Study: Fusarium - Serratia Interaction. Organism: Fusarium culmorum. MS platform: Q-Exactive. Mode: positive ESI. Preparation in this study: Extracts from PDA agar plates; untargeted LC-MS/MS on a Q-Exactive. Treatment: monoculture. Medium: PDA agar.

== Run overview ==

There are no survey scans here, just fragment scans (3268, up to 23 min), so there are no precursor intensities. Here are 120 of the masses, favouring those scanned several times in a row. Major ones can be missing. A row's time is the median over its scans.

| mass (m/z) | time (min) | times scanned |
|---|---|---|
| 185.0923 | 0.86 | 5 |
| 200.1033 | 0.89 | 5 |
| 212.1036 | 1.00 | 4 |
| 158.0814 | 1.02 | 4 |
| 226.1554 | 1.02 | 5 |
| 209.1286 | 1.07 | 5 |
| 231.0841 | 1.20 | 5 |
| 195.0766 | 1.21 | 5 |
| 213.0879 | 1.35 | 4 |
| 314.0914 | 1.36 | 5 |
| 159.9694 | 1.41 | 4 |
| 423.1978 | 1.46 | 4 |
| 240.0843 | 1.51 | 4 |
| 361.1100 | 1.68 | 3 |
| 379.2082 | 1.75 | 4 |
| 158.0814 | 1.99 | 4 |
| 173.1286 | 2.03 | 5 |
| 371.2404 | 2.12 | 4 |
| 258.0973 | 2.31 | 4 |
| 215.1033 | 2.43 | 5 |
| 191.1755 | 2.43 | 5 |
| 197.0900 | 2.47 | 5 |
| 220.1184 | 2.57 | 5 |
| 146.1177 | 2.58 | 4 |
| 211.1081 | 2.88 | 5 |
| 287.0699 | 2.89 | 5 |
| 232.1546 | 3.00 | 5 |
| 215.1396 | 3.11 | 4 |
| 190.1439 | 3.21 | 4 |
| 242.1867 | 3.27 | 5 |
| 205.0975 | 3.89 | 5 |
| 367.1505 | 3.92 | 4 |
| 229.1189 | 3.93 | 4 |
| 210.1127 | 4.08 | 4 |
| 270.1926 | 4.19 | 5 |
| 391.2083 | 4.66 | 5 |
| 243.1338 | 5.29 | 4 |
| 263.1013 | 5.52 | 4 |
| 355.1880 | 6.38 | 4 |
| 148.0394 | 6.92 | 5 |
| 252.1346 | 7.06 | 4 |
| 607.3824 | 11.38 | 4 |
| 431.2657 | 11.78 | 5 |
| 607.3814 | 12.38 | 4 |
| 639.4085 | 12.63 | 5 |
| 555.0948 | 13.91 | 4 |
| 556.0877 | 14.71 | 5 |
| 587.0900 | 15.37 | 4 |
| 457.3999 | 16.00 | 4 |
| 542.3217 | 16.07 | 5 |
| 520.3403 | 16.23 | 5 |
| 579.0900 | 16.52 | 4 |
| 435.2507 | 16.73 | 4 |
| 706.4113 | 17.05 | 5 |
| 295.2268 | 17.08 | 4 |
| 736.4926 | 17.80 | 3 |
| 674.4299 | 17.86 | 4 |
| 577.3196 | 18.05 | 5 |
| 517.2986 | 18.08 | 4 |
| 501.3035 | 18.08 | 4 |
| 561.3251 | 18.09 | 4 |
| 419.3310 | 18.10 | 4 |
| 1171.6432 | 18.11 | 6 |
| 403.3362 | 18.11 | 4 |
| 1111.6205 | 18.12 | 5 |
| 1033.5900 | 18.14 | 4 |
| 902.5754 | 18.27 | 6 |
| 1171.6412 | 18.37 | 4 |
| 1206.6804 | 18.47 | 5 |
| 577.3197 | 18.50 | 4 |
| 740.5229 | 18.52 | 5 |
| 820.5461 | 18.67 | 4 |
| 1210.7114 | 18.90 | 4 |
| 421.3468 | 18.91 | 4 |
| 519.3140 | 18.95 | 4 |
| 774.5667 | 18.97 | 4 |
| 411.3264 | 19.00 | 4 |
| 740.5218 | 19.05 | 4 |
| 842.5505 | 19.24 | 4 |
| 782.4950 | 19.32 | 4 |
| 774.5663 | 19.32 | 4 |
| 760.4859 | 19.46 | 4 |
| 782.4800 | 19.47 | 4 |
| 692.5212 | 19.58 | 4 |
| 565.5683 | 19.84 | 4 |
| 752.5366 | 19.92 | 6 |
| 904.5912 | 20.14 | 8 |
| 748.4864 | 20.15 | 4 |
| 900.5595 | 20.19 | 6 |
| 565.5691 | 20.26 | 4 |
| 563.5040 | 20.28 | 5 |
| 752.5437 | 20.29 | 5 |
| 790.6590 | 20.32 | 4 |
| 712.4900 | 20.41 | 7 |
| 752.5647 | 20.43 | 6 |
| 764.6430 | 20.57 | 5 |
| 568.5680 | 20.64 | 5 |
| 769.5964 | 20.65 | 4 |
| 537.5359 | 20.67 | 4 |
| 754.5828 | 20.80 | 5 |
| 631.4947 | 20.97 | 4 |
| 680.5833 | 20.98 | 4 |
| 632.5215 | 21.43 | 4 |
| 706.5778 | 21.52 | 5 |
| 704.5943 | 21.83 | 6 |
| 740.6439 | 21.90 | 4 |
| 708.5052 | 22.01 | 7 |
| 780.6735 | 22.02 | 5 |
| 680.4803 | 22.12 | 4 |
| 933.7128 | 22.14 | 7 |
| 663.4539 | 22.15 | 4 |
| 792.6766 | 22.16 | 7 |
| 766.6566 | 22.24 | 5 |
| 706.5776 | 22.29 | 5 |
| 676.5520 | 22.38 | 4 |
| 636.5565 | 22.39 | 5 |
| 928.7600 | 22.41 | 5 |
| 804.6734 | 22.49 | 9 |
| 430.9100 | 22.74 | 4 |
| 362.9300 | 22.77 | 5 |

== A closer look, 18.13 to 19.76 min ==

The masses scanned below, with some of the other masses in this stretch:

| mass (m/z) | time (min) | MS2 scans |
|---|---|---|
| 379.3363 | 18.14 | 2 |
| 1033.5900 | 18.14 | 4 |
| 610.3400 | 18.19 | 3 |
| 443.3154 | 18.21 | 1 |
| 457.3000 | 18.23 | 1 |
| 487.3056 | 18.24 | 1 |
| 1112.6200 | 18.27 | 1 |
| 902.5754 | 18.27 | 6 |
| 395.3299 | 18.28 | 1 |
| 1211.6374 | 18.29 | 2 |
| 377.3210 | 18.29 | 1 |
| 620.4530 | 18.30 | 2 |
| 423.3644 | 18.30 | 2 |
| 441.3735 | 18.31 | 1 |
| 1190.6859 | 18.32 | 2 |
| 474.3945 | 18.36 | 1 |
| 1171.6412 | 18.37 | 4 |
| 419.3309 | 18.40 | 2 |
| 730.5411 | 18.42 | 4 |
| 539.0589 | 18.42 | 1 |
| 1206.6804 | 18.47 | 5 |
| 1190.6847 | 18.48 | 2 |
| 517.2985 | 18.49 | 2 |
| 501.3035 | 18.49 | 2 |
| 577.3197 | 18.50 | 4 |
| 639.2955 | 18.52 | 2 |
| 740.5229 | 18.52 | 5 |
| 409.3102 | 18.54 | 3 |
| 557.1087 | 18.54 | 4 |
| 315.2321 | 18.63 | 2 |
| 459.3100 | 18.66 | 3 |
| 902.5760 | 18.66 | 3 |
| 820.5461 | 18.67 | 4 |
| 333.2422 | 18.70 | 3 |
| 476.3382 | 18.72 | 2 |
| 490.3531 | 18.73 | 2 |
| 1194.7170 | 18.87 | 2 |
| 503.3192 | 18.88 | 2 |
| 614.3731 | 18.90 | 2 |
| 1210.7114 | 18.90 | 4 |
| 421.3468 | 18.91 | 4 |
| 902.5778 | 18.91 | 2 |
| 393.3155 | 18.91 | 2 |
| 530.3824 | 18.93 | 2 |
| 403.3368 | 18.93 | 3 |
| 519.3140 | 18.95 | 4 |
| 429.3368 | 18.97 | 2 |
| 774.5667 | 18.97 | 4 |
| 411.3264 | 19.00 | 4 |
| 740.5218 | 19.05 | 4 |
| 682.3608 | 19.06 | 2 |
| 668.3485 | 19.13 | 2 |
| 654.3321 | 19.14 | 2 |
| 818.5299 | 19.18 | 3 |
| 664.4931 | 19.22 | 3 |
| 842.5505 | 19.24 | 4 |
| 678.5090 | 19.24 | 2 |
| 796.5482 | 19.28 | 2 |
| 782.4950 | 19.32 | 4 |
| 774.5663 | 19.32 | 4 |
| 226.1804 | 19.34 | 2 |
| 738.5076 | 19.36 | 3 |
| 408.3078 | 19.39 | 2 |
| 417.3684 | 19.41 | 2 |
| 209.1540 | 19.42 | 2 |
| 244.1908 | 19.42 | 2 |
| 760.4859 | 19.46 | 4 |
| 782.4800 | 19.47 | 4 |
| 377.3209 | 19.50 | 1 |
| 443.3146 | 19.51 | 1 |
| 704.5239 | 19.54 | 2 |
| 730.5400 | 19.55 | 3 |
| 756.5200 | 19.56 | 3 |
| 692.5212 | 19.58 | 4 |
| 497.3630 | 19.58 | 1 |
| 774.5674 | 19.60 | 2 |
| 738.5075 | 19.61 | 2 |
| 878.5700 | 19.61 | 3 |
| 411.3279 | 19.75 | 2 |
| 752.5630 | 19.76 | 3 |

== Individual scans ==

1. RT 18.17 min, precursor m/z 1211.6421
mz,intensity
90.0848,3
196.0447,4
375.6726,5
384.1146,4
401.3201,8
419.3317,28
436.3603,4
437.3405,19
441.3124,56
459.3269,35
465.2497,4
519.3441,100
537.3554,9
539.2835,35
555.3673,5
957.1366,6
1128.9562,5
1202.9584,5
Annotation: Best ion formula, uncertain: C64H100NaO16S2+. Another ion of the same compound would help confirm this. Confidence 0.68.
Peak assignments: 441.3124: C30H42NaO+; 519.3441: C32H48NaO4+

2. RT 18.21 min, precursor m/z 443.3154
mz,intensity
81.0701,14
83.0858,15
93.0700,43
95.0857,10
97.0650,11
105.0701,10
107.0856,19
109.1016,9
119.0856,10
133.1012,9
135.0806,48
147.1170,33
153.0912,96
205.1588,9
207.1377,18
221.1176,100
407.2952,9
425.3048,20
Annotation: Best ion formula, uncertain: C28H43O4+. Confidence 0.73.
Peak assignments: 81.0701: C6H9+; 83.0858: C6H11+; 93.0700: C7H9+; 95.0857: C7H11+; 97.0650: C6H9O+; 105.0701: C8H9+; 107.0856: C8H11+; 109.1016: C8H13+; 119.0856: C9H11+; 133.1012: C10H13+; 135.0806: C9H11O+; 147.1170: C11H15+; 153.0912: C9H13O2+; 205.1588: C14H21O+; 207.1377: C13H19O2+; 221.1176: C13H17O3+; 407.2952: C28H39O2+ (2 H2O lost); 425.3048: C28H41O3+ (H2O lost)

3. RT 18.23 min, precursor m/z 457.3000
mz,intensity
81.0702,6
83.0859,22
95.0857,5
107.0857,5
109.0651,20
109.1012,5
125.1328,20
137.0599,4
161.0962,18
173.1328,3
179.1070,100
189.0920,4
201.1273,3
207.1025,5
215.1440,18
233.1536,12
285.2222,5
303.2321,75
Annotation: Small ions: 125.1328 C9H17+, 109.0651 C7H9O+, 95.0857 C7H11+, 83.0859 C6H11+, 81.0702 C6H9+.

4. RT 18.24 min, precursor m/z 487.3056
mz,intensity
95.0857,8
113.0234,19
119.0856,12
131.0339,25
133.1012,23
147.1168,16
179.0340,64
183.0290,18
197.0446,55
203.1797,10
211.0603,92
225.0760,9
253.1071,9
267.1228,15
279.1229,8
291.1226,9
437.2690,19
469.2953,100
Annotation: Ion formula C29H43O6+; adduct and structure open. Confidence 1.00.
Peak assignments: 95.0857: C7H11+; 113.0234: C5H5O3+; 119.0856: C9H11+; 131.0339: C5H7O4+; 133.1012: C10H13+; 147.1168: C11H15+; 179.0340: C9H7O4+; 183.0290: C8H7O5+; 197.0446: C9H9O5+; 203.1797: C15H23+; 211.0603: C10H11O5+; 225.0760: C11H13O5+; 253.1071: C13H17O5+; 267.1228: C14H19O5+; 279.1229: C15H19O5+; 291.1226: C16H19O5+ (C13H24O lost); 437.2690: C28H37O4+; 469.2953: C29H41O5+ (H2O lost)

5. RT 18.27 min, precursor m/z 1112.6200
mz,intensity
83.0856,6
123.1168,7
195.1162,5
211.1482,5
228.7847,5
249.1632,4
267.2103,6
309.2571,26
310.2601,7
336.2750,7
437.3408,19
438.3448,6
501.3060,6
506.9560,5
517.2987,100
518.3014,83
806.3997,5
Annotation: Small ions: 123.1168 C9H15+, 83.0856 C6H11+.

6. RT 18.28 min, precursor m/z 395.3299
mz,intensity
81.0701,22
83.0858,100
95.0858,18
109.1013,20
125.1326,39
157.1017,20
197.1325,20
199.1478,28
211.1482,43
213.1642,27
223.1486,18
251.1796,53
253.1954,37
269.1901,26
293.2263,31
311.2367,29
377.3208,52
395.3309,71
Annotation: Ion formula C28H43O+; adduct and structure open. Confidence 1.00. Likely class: Steroids and steroid derivatives.
Peak assignments: 81.0701: C6H9+; 83.0858: C6H11+; 95.0858: C7H11+; 109.1013: C8H13+; 125.1326: C9H17+; 157.1017: C12H13+; 197.1325: C15H17+ (C13H26O lost); 199.1478: C15H19+ (C13H24O lost); 211.1482: C16H19+ (C12H24O lost); 213.1642: C16H21+ (C12H22O lost); 223.1486: C17H19+ (C11H24O lost); 251.1796: C19H23+ (C9H20O lost); 253.1954: C19H25+ (C9H18O lost); 269.1901: C19H25O+ (C9H18 lost); 293.2263: C22H29+ (C6H14O lost); 311.2367: C22H31O+ (C6H12 lost); 377.3208: C28H41+ (H2O lost); 395.3309: C28H43O+ (precursor)
Ranked candidates for C28H42O [M+H]+: CC(C)C(C)C=CC(C)C1CC=C2C3=C(CCC21C)C1(C)CCC(O)CC1=CC3: 10%; other: 90%

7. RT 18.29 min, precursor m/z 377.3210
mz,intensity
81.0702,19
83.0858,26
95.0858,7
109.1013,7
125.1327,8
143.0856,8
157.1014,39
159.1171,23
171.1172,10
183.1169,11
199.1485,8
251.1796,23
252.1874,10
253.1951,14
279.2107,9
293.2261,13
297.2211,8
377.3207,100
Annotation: Ion formula C28H41+; adduct and structure open. Confidence 0.94. Likely class: Steroids and steroid derivatives.
Peak assignments: 81.0702: C6H9+; 83.0858: C6H11+; 95.0858: C7H11+; 109.1013: C8H13+; 125.1327: C9H17+; 143.0856: C11H11+; 157.1014: C12H13+; 159.1171: C12H15+; 171.1172: C13H15+; 183.1169: C14H15+ (C14H26 lost); 199.1485: C15H19+ (C13H22 lost); 251.1796: C19H23+ (C9H18 lost); 252.1874: C19H24+•; 253.1951: C19H25+ (C9H16 lost); 279.2107: C21H27+ (C7H14 lost); 293.2261: C22H29+ (C6H12 lost); 377.3207: C28H41+ (precursor)
Ranked candidates: CC(C)C(C)C=CC(C)C1CCC2C3=CC=C4C=CCCC4(C)C3=CCC21C as [M+H]+: 10%; 1alpha-hydroxyvitamin D2, C=C1C(=CC=C2CCCC3(C)C2CCC3C(C)C=CC(C)C(C)C)CC(O)CC1O as [M+H-2H2O]+: 3%; other: 87%

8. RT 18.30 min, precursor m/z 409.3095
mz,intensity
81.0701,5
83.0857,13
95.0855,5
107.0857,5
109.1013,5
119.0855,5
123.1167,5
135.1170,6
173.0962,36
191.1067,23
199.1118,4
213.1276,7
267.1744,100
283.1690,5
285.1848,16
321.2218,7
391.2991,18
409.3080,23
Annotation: Ion formula C28H41O2+; adduct and structure open. Confidence 0.99.
Peak assignments: 81.0701: C6H9+; 83.0857: C6H11+; 95.0855: C7H11+; 107.0857: C8H11+; 109.1013: C8H13+; 119.0855: C9H11+; 123.1167: C9H15+; 135.1170: C10H15+; 173.0962: C12H13O+; 191.1067: C12H15O2+; 199.1118: C14H15O+; 213.1276: C15H17O+ (C13H24O lost); 267.1744: C19H23O+ (C9H18O lost); 283.1690: C19H23O2+ (C9H18 lost); 285.1848: C19H25O2+ (C9H16 lost); 321.2218: C23H29O+ (C5H12O lost); 391.2991: C28H39O+ (H2O lost); 409.3080: C28H41O2+ (precursor)

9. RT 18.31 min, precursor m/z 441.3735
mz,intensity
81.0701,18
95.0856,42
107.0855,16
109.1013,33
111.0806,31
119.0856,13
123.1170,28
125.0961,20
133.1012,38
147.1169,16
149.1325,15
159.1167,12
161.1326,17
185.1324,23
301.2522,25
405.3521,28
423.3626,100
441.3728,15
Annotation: Ion formula C30H49O2+; adduct and structure open. Confidence 1.00.
Peak assignments: 81.0701: C6H9+; 95.0856: C7H11+; 107.0855: C8H11+; 109.1013: C8H13+; 111.0806: C7H11O+; 119.0856: C9H11+; 123.1170: C9H15+; 125.0961: C8H13O+; 133.1012: C10H13+; 147.1169: C11H15+; 149.1325: C11H17+; 159.1167: C12H15+; 161.1326: C12H17+; 185.1324: C14H17+; 301.2522: C21H33O+ (C9H16O lost); 405.3521: C30H45+ (2 H2O lost); 423.3626: C30H47O+ (H2O lost); 441.3728: C30H49O2+ (precursor)

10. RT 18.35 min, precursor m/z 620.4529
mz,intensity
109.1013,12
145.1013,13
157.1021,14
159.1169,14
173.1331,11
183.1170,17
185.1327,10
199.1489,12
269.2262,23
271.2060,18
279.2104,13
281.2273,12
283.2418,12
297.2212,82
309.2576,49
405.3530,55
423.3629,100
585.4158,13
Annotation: Likely formula C36H58O7 ([M+NH4]+, ion C36H62NO7+). Confidence 0.97.
Peak assignments: 109.1013: C8H13+; 145.1013: C11H13+; 157.1021: C12H13+; 159.1169: C12H15+; 173.1331: C13H17+; 183.1170: C14H15+; 185.1327: C14H17+; 199.1489: C15H19+; 269.2262: C20H29+; 271.2060: C19H27O+; 279.2104: C21H27+; 281.2273: C21H29+; 283.2418: C21H31+; 297.2212: C21H29O+; 309.2576: C23H33+; 423.3629: C30H47O+ (C6H15NO6 lost); 585.4158: C36H57O6+ (H2O + NH3 lost)

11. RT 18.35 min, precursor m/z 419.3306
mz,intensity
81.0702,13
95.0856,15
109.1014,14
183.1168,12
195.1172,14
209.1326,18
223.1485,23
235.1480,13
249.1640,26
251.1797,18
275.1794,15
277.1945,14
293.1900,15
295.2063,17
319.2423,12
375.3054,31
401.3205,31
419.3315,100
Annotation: Ion formula C30H43O+; adduct and structure open. Confidence 0.97.
Peak assignments: 81.0702: C6H9+; 95.0856: C7H11+; 109.1014: C8H13+; 183.1168: C14H15+; 195.1172: C15H15+; 209.1326: C16H17+; 223.1485: C17H19+ (C13H24O lost); 235.1480: C18H19+ (C12H24O lost); 249.1640: C19H21+ (C11H22O lost); 251.1797: C19H23+ (C11H20O lost); 275.1794: C21H23+ (C9H20O lost); 277.1945: C21H25+ (C9H18O lost); 293.1900: C21H25O+ (C9H18 lost); 295.2063: C21H27O+ (C9H16 lost); 319.2423: C24H31+ (C6H12O lost); 375.3054: C28H39+ (C2H4O lost); 401.3205: C30H41+ (H2O lost); 419.3315: C30H43O+ (precursor)

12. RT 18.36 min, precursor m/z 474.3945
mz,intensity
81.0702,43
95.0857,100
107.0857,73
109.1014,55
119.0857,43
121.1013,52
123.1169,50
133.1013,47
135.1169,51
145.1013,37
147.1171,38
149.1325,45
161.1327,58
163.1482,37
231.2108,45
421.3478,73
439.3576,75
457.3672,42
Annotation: Likely formula C30H48O3 ([M+NH4]+, ion C30H52NO3+). Confidence 0.95.
Peak assignments: 81.0702: C6H9+; 95.0857: C7H11+; 107.0857: C8H11+; 109.1014: C8H13+; 119.0857: C9H11+; 121.1013: C9H13+; 123.1169: C9H15+; 133.1013: C10H13+; 135.1169: C10H15+; 145.1013: C11H13+; 147.1171: C11H15+; 149.1325: C11H17+; 161.1327: C12H17+; 163.1482: C12H19+; 231.2108: C17H27+; 421.3478: C30H45O+ (2 H2O + NH3 lost); 439.3576: C30H47O2+ (H2O + NH3 lost); 457.3672: C30H49O3+ (NH3 lost)

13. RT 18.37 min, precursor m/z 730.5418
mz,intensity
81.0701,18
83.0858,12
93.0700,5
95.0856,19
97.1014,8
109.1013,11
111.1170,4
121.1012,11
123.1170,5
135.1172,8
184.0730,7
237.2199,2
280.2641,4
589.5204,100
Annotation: Ion formula C40H77NO8P+; adduct and structure open. Confidence 1.00. Likely class: Glycerophospholipids.
Peak assignments: 81.0701: C6H9+; 83.0858: C6H11+; 93.0700: C7H9+; 95.0856: C7H11+; 97.1014: C7H13+; 109.1013: C8H13+; 121.1012: C9H13+; 123.1170: C9H15+; 135.1172: C10H15+; 184.0730: C5H15NO4P+; 280.2641: C18H34NO+; 589.5204: C38H69O4+ (C2H8NO4P lost)

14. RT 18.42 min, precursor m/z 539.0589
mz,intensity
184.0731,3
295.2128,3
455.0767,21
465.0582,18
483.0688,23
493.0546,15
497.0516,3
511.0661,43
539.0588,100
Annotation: Mass differences fit CH2O2 to 493.0546, C2H2O3 to 465.0582. Formula candidates: C27H16NaO11+, score 0.47.

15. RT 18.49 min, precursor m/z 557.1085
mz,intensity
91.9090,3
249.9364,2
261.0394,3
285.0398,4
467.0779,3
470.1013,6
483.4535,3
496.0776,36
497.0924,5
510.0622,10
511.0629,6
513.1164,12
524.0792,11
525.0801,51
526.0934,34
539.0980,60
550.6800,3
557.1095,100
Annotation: Likely formula C30H20O11 ([M+H]+, ion C30H21O11+). Confidence 0.70.
Peak assignments: 261.0394: C13H9O6+; 285.0398: C15H9O6+; 467.0779: C27H15O8+ (C3H6O3 lost); 470.1013: C27H18O8+•; 496.0776: C28H16O9+•; 513.1164: C29H21O9+ (CO2 lost); 525.0801: C29H17O10+ (CH4O lost); 539.0980: C30H19O10+ (H2O lost); 557.1095: C30H21O11+ (precursor)

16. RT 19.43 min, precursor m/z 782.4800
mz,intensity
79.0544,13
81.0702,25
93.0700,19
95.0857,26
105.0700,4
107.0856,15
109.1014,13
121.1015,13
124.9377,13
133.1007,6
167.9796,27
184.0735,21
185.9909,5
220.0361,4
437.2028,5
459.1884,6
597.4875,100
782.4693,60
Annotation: Small ions: 133.1007 C10H13+, 121.1015 C9H13+, 109.1014 C8H13+, 107.0856 C8H11+, 95.0857 C7H11+, 93.0700 C7H9+, 81.0702 C6H9+, 79.0544 C6H7+.

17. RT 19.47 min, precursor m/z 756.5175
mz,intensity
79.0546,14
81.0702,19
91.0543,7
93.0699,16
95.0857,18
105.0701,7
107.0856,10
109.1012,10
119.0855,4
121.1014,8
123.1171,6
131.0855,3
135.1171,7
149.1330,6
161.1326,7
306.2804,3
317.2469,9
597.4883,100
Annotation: Best ion formula, uncertain: C41H75NO9P+. Confidence 0.75.
Peak assignments: 79.0546: C6H7+; 81.0702: C6H9+; 91.0543: C7H7+; 93.0699: C7H9+; 95.0857: C7H11+; 105.0701: C8H9+; 107.0856: C8H11+; 109.1012: C8H13+; 121.1014: C9H13+; 123.1171: C9H15+; 135.1171: C10H15+; 149.1330: C11H17+; 161.1326: C12H17+; 317.2469: C21H33O2+

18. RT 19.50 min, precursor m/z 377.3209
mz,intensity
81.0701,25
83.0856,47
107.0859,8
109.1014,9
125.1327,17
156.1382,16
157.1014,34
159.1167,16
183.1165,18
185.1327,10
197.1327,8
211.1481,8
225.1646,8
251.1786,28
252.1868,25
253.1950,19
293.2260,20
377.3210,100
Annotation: Ion formula C28H41+; adduct and structure open. Confidence 0.94.
Peak assignments: 81.0701: C6H9+; 83.0856: C6H11+; 107.0859: C8H11+; 109.1014: C8H13+; 125.1327: C9H17+; 157.1014: C12H13+; 159.1167: C12H15+; 183.1165: C14H15+ (C14H26 lost); 185.1327: C14H17+ (C14H24 lost); 197.1327: C15H17+ (C13H24 lost); 211.1481: C16H19+ (C12H22 lost); 225.1646: C17H21+ (C11H20 lost); 251.1786: C19H23+ (C9H18 lost); 252.1868: C19H24+•; 253.1950: C19H25+ (C9H16 lost); 293.2260: C22H29+ (C6H12 lost); 377.3210: C28H41+ (precursor)
Ranked candidates: CC(C)C(C)C=CC(C)C1CCC2C3=CC=C4C=CCCC4(C)C3=CCC21C as [M+H]+: 10%; 1alpha-hydroxyvitamin D2, C=C1C(=CC=C2CCCC3(C)C2CCC3C(C)C=CC(C)C(C)C)CC(O)CC1O as [M+H-2H2O]+: 3%; other: 87%

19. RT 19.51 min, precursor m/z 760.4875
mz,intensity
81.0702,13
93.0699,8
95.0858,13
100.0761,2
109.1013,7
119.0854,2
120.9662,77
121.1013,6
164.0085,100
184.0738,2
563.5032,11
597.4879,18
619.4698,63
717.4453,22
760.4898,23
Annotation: Likely formula C41H72NO8P ([M+Na]+, ion C41H72NNaO8P+). Confidence 0.83. Likely class: Glycerophospholipids.
Peak assignments: 81.0702: C6H9+; 93.0699: C7H9+; 95.0858: C7H11+; 109.1013: C8H13+; 121.1013: C9H13+; 164.0085: C2H8NNaO4P+; 619.4698: C39H64NaO4+ (C2H8NO4P lost); 717.4453: C39H67NaO8P+ (C2H5N lost); 760.4898: C41H72NNaO8P+ (precursor)

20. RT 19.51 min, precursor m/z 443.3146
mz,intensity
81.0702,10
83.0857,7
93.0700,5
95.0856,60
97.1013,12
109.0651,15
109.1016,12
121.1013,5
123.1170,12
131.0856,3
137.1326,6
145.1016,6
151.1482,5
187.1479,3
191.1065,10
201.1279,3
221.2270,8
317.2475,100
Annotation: Tentatively Chaxine E, CC(C)C(C)CCC(C)C1CCC2C(=CC(=O)OC3(C)CCC=CC3=O)C(=O)CCC21C or a related isomer (C28H42O4, [M+H]+). Confidence 0.51. Likely class: Prenol lipids.
Peak assignments: 81.0702: C6H9+; 83.0857: C6H11+; 93.0700: C7H9+; 95.0856: C7H11+; 97.1013: C7H13+; 109.0651: C7H9O+; 109.1016: C8H13+; 121.1013: C9H13+; 123.1170: C9H15+; 137.1326: C10H17+; 145.1016: C11H13+; 151.1482: C11H19+; 191.1065: C12H15O2+; 221.2270: C16H29+; 317.2475: C21H33O2+ (C7H10O2 lost)
Ranked candidates for C28H42O4 [M+H]+: Chaxine E, CC(C)C(C)CCC(C)C1CCC2C(=CC(=O)OC3(C)CCC=CC3=O)C(=O)CCC21C: 33%; other: 67%

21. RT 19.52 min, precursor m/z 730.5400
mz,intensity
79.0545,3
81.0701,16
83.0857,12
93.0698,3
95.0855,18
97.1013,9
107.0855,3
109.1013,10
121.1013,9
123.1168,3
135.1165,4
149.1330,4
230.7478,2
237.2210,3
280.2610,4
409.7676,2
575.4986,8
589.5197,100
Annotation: Fragments are those of a phosphatidylethanolamine. Mass fits PE 35:2, C40H76NO8P, as [M+H]+.
Peak assignments: 81.0701: C6H9+; 83.0857: C6H11+; 95.0855: C7H11+; 97.1013: C7H13+; 109.1013: C8H13+; 121.1013: C9H13+; 149.1330: C11H17+; 589.5197: C38H69O4+ (C2H8NO4P lost)

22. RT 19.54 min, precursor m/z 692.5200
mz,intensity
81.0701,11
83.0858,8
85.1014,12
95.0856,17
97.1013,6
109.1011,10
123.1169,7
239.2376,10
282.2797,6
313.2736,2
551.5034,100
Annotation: Fragments are those of a phosphatidylethanolamine. Mass fits PE 32:0, C37H74NO8P, as [M+H]+. Only the total of carbons and double bonds is known.
Peak assignments: 81.0701: C6H9+; 83.0858: C6H11+; 85.1014: C6H13+; 95.0856: C7H11+; 97.1013: C7H13+; 109.1011: C8H13+; 123.1169: C9H15+; 239.2376: C16H31O+; 282.2797: C18H36NO+; 551.5034: C35H67O4+ (C2H8NO4P lost)

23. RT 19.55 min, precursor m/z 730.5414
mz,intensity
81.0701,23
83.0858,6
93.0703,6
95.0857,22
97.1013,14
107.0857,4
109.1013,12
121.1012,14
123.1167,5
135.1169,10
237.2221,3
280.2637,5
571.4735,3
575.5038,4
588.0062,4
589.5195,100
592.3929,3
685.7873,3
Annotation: [M+H]+ of PE 35:2, C40H76NO8P (rule-based lipid annotation).
Peak assignments: 81.0701: C6H9+; 83.0858: C6H11+; 93.0703: C7H9+; 95.0857: C7H11+; 97.1013: C7H13+; 109.1013: C8H13+; 121.1012: C9H13+; 123.1167: C9H15+; 135.1169: C10H15+; 280.2637: C18H34NO+; 575.5038: C37H67O4+ (C3H10NO4P lost); 589.5195: C38H69O4+ (C2H8NO4P lost)

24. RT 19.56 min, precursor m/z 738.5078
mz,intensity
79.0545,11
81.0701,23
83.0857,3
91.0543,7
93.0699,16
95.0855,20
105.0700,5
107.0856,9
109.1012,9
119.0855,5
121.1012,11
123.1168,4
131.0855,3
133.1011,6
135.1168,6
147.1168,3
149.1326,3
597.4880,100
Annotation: phosphatidylethanolamine; PE 36:5; C41H72NO8P; [M+H]+. Sum composition; the individual chains are not resolved.
Peak assignments: 79.0545: C6H7+; 81.0701: C6H9+; 91.0543: C7H7+; 93.0699: C7H9+; 95.0855: C7H11+; 105.0700: C8H9+; 107.0856: C8H11+; 109.1012: C8H13+; 119.0855: C9H11+; 121.1012: C9H13+; 123.1168: C9H15+; 133.1011: C10H13+; 135.1168: C10H15+; 597.4880: C39H65O4+ (C2H8NO4P lost)

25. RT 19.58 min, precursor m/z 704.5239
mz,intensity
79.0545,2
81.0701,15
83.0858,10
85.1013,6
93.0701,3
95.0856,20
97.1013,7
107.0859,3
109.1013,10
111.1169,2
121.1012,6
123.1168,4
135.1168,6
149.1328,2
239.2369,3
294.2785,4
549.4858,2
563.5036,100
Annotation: Fragments are those of a phosphatidylethanolamine. Mass fits PE 33:1, C38H74NO8P, as [M+H]+.
Peak assignments: 81.0701: C6H9+; 83.0858: C6H11+; 85.1013: C6H13+; 95.0856: C7H11+; 97.1013: C7H13+; 109.1013: C8H13+; 121.1012: C9H13+; 135.1168: C10H15+; 294.2785: C19H36NO+; 563.5036: C36H67O4+ (C2H8NO4P lost)

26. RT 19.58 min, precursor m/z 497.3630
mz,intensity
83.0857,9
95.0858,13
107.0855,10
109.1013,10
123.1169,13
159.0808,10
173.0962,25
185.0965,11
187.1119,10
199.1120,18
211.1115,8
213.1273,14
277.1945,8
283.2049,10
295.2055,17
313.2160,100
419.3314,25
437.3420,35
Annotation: Ion formula C32H49O4+; adduct and structure open. Confidence 0.96.
Peak assignments: 83.0857: C6H11+; 95.0858: C7H11+; 107.0855: C8H11+; 109.1013: C8H13+; 123.1169: C9H15+; 159.0808: C11H11O+; 173.0962: C12H13O+; 185.0965: C13H13O+; 187.1119: C13H15O+; 199.1120: C14H15O+; 211.1115: C15H15O+; 213.1273: C15H17O+; 277.1945: C21H25+; 283.2049: C20H27O+; 295.2055: C21H27O+; 313.2160: C21H29O2+ (C11H20O2 lost); 419.3314: C30H43O+ (C2H6O3 lost); 437.3420: C30H45O2+ (C2H4O2 lost)

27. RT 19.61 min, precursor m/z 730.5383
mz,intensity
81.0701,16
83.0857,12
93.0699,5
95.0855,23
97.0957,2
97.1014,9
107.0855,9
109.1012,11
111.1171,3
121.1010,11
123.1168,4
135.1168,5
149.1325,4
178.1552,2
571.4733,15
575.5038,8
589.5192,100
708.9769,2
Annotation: PE 35:2, C40H76NO8P, [M+H]+; phosphatidylethanolamine by its class-specific fragments.
Peak assignments: 81.0701: C6H9+; 83.0857: C6H11+; 93.0699: C7H9+; 95.0855: C7H11+; 97.1014: C7H13+; 107.0855: C8H11+; 109.1012: C8H13+; 121.1010: C9H13+; 123.1168: C9H15+; 135.1168: C10H15+; 571.4733: C37H63O4+; 575.5038: C37H67O4+ (C3H10NO4P lost); 589.5192: C38H69O4+ (C2H8NO4P lost)

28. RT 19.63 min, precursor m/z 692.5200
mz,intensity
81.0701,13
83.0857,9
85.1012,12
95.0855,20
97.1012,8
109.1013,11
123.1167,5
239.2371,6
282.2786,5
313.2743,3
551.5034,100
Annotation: [M+H]+ of PE 32:0, C37H74NO8P (rule-based lipid annotation).
Peak assignments: 81.0701: C6H9+; 83.0857: C6H11+; 85.1012: C6H13+; 95.0855: C7H11+; 97.1012: C7H13+; 109.1013: C8H13+; 123.1167: C9H15+; 239.2371: C16H31O+; 282.2786: C18H36NO+; 551.5034: C35H67O4+ (C2H8NO4P lost)

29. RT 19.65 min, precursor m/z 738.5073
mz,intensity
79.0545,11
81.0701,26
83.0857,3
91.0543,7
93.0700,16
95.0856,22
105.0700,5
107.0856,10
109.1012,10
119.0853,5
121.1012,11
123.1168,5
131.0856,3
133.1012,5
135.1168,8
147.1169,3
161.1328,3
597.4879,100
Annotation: phosphatidylethanolamine; PE 36:5; C41H72NO8P; [M+H]+.
Peak assignments: 79.0545: C6H7+; 81.0701: C6H9+; 91.0543: C7H7+; 93.0700: C7H9+; 95.0856: C7H11+; 105.0700: C8H9+; 107.0856: C8H11+; 109.1012: C8H13+; 119.0853: C9H11+; 121.1012: C9H13+; 123.1168: C9H15+; 133.1012: C10H13+; 135.1168: C10H15+; 597.4879: C39H65O4+ (C2H8NO4P lost)

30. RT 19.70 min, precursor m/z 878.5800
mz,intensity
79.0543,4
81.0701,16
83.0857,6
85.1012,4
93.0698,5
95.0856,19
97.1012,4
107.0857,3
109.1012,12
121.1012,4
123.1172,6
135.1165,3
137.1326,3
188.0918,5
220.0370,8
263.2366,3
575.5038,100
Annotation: Ion formula C45H85NO13P+; adduct and structure open. Confidence 1.00. Likely class: Glycerophospholipids.
Peak assignments: 81.0701: C6H9+; 83.0857: C6H11+; 93.0698: C7H9+; 95.0856: C7H11+; 97.1012: C7H13+; 109.1012: C8H13+; 123.1172: C9H15+; 188.0918: C8H14NO4+; 220.0370: C7H11NO5P+; 575.5038: C37H67O4+

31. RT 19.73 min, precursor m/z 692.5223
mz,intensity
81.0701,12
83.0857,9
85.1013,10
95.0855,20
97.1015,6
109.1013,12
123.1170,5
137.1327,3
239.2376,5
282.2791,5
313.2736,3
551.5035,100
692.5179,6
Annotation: phosphatidylethanolamine; PE 32:0; C37H74NO8P; [M+H]+. Sum composition; the individual chains are not resolved.
Peak assignments: 81.0701: C6H9+; 83.0857: C6H11+; 85.1013: C6H13+; 95.0855: C7H11+; 97.1015: C7H13+; 109.1013: C8H13+; 123.1170: C9H15+; 239.2376: C16H31O+; 282.2791: C18H36NO+; 551.5035: C35H67O4+ (C2H8NO4P lost); 692.5179: C37H75NO8P+ (precursor)

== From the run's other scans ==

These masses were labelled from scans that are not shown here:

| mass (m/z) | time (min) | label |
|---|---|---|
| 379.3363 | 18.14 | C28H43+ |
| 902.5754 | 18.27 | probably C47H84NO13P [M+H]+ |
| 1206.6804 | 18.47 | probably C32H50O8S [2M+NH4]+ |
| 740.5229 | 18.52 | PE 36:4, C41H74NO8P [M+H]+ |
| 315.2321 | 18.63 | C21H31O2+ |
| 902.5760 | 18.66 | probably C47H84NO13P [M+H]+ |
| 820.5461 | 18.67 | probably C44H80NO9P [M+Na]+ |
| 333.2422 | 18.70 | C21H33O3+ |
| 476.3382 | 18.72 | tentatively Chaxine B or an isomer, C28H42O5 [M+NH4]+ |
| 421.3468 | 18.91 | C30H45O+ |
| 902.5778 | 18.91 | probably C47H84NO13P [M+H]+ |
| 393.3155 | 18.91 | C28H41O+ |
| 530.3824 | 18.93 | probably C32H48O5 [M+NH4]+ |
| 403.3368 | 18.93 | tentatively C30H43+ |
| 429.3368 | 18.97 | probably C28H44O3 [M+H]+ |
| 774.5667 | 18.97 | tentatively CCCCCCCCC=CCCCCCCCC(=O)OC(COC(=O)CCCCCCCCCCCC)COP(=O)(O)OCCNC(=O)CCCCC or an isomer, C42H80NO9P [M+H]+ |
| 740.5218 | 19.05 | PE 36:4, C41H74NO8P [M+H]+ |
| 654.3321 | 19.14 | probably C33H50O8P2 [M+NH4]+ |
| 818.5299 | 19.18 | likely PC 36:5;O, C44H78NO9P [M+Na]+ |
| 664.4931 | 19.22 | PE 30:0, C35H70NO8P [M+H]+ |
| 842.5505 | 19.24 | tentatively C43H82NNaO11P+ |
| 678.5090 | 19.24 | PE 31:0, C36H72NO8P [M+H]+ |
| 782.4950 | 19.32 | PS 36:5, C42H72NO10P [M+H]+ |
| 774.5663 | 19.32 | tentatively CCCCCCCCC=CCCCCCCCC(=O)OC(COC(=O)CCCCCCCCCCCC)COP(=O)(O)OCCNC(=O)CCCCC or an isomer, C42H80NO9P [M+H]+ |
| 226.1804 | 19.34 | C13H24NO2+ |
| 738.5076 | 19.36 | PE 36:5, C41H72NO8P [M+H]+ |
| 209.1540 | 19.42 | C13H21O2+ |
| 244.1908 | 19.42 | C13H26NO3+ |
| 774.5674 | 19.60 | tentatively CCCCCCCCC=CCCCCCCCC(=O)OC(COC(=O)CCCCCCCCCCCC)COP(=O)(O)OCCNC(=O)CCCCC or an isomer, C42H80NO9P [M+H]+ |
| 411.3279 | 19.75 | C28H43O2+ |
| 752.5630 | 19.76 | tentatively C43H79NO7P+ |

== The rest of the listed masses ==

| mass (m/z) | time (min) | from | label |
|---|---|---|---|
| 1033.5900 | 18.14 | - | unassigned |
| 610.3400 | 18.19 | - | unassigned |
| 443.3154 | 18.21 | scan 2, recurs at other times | tentatively C28H43O4+ (perhaps background, or a peak's tail) |
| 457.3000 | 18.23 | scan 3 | unassigned |
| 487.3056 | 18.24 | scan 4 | C29H43O6+ |
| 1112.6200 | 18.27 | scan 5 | unassigned |
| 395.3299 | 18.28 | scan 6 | C28H43O+ |
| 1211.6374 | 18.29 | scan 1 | tentatively C64H100NaO16S2+ |
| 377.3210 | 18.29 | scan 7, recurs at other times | C28H41+ (perhaps background, or a peak's tail) |
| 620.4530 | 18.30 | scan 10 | probably C36H58O7 [M+NH4]+ |
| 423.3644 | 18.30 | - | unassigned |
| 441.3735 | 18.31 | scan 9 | C30H49O2+ |
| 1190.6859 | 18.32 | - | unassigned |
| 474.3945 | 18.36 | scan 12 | probably C30H48O3 [M+NH4]+ |
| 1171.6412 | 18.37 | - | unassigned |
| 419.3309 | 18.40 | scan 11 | C30H43O+ |
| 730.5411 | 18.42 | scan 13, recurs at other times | C40H77NO8P+ (perhaps background, or a peak's tail) |
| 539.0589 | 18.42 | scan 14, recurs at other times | unassigned (perhaps background, or a peak's tail) |
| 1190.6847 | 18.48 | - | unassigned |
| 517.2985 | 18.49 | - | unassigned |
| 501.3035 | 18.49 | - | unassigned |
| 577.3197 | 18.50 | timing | probably [M+H-H2O]+ of the molecule that gives 1206.6804 (C32H50O8S) |
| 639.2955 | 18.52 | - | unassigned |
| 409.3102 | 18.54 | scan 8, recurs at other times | C28H41O2+ (perhaps background, or a peak's tail) |
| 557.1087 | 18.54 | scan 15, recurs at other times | probably C30H20O11 [M+H]+ (perhaps background, or a peak's tail) |
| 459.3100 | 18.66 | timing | probably [M+H]+ of the molecule that gives 476.3382 (tentatively Chaxine B or an isomer) |
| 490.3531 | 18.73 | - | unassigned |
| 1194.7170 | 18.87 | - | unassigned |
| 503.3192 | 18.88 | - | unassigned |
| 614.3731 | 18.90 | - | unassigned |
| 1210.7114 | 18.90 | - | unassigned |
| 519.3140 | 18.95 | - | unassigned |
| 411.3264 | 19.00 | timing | probably [M+H-H2O]+ of the molecule that gives 429.3368 (C28H44O3) |
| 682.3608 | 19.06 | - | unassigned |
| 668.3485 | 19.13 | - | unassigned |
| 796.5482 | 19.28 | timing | probably [M+Na]+ of the molecule that gives 774.5663 (C42H80NO9P) |
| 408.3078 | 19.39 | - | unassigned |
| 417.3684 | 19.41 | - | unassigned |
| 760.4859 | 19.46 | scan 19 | probably C41H72NO8P [M+Na]+ |
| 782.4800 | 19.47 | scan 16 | unassigned |
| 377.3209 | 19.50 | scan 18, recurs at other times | C28H41+ (perhaps background, or a peak's tail) |
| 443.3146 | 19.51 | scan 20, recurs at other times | tentatively Chaxine E or an isomer, C28H42O4 [M+H]+ (perhaps background, or a peak's tail) |
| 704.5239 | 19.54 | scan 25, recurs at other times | PE 33:1, C38H74NO8P [M+H]+ (perhaps background, or a peak's tail) |
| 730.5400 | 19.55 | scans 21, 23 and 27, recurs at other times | PE 35:2, C40H76NO8P [M+H]+ (perhaps background, or a peak's tail) |
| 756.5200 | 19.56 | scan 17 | tentatively C41H75NO9P+ |
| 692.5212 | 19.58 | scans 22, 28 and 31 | PE 32:0, C37H74NO8P [M+H]+ |
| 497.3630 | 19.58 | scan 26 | C32H49O4+ |
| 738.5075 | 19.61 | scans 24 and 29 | PE 36:5, C41H72NO8P [M+H]+ |
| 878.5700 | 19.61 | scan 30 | C45H85NO13P+ |

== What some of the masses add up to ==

- At 18.47 min, 2 masses probably come from one molecule, C32H50O8S: 1206.6804 [2M+NH4]+ and 577.3197 [M+H-H2O]+.
- At 18.72 min, 2 masses probably come from one molecule, tentatively Chaxine B or an isomer (C28H42O5): 476.3382 [M+NH4]+ and 459.3100 [M+H]+.
- At 18.97 min, 2 masses probably come from one molecule, C28H44O3: 429.3368 [M+H]+ and 411.3264 [M+H-H2O]+.
- At 19.32 min, 2 masses probably come from one molecule, tentatively CCCCCCCCC=CCCCCCCCC(=O)OC(COC(=O)CCCCCCCCCCCC)COP(=O)(O)OCCNC(=O)CCCCC or an isomer (C42H80NO9P): 774.5663 [M+H]+ and 796.5482 [M+Na]+.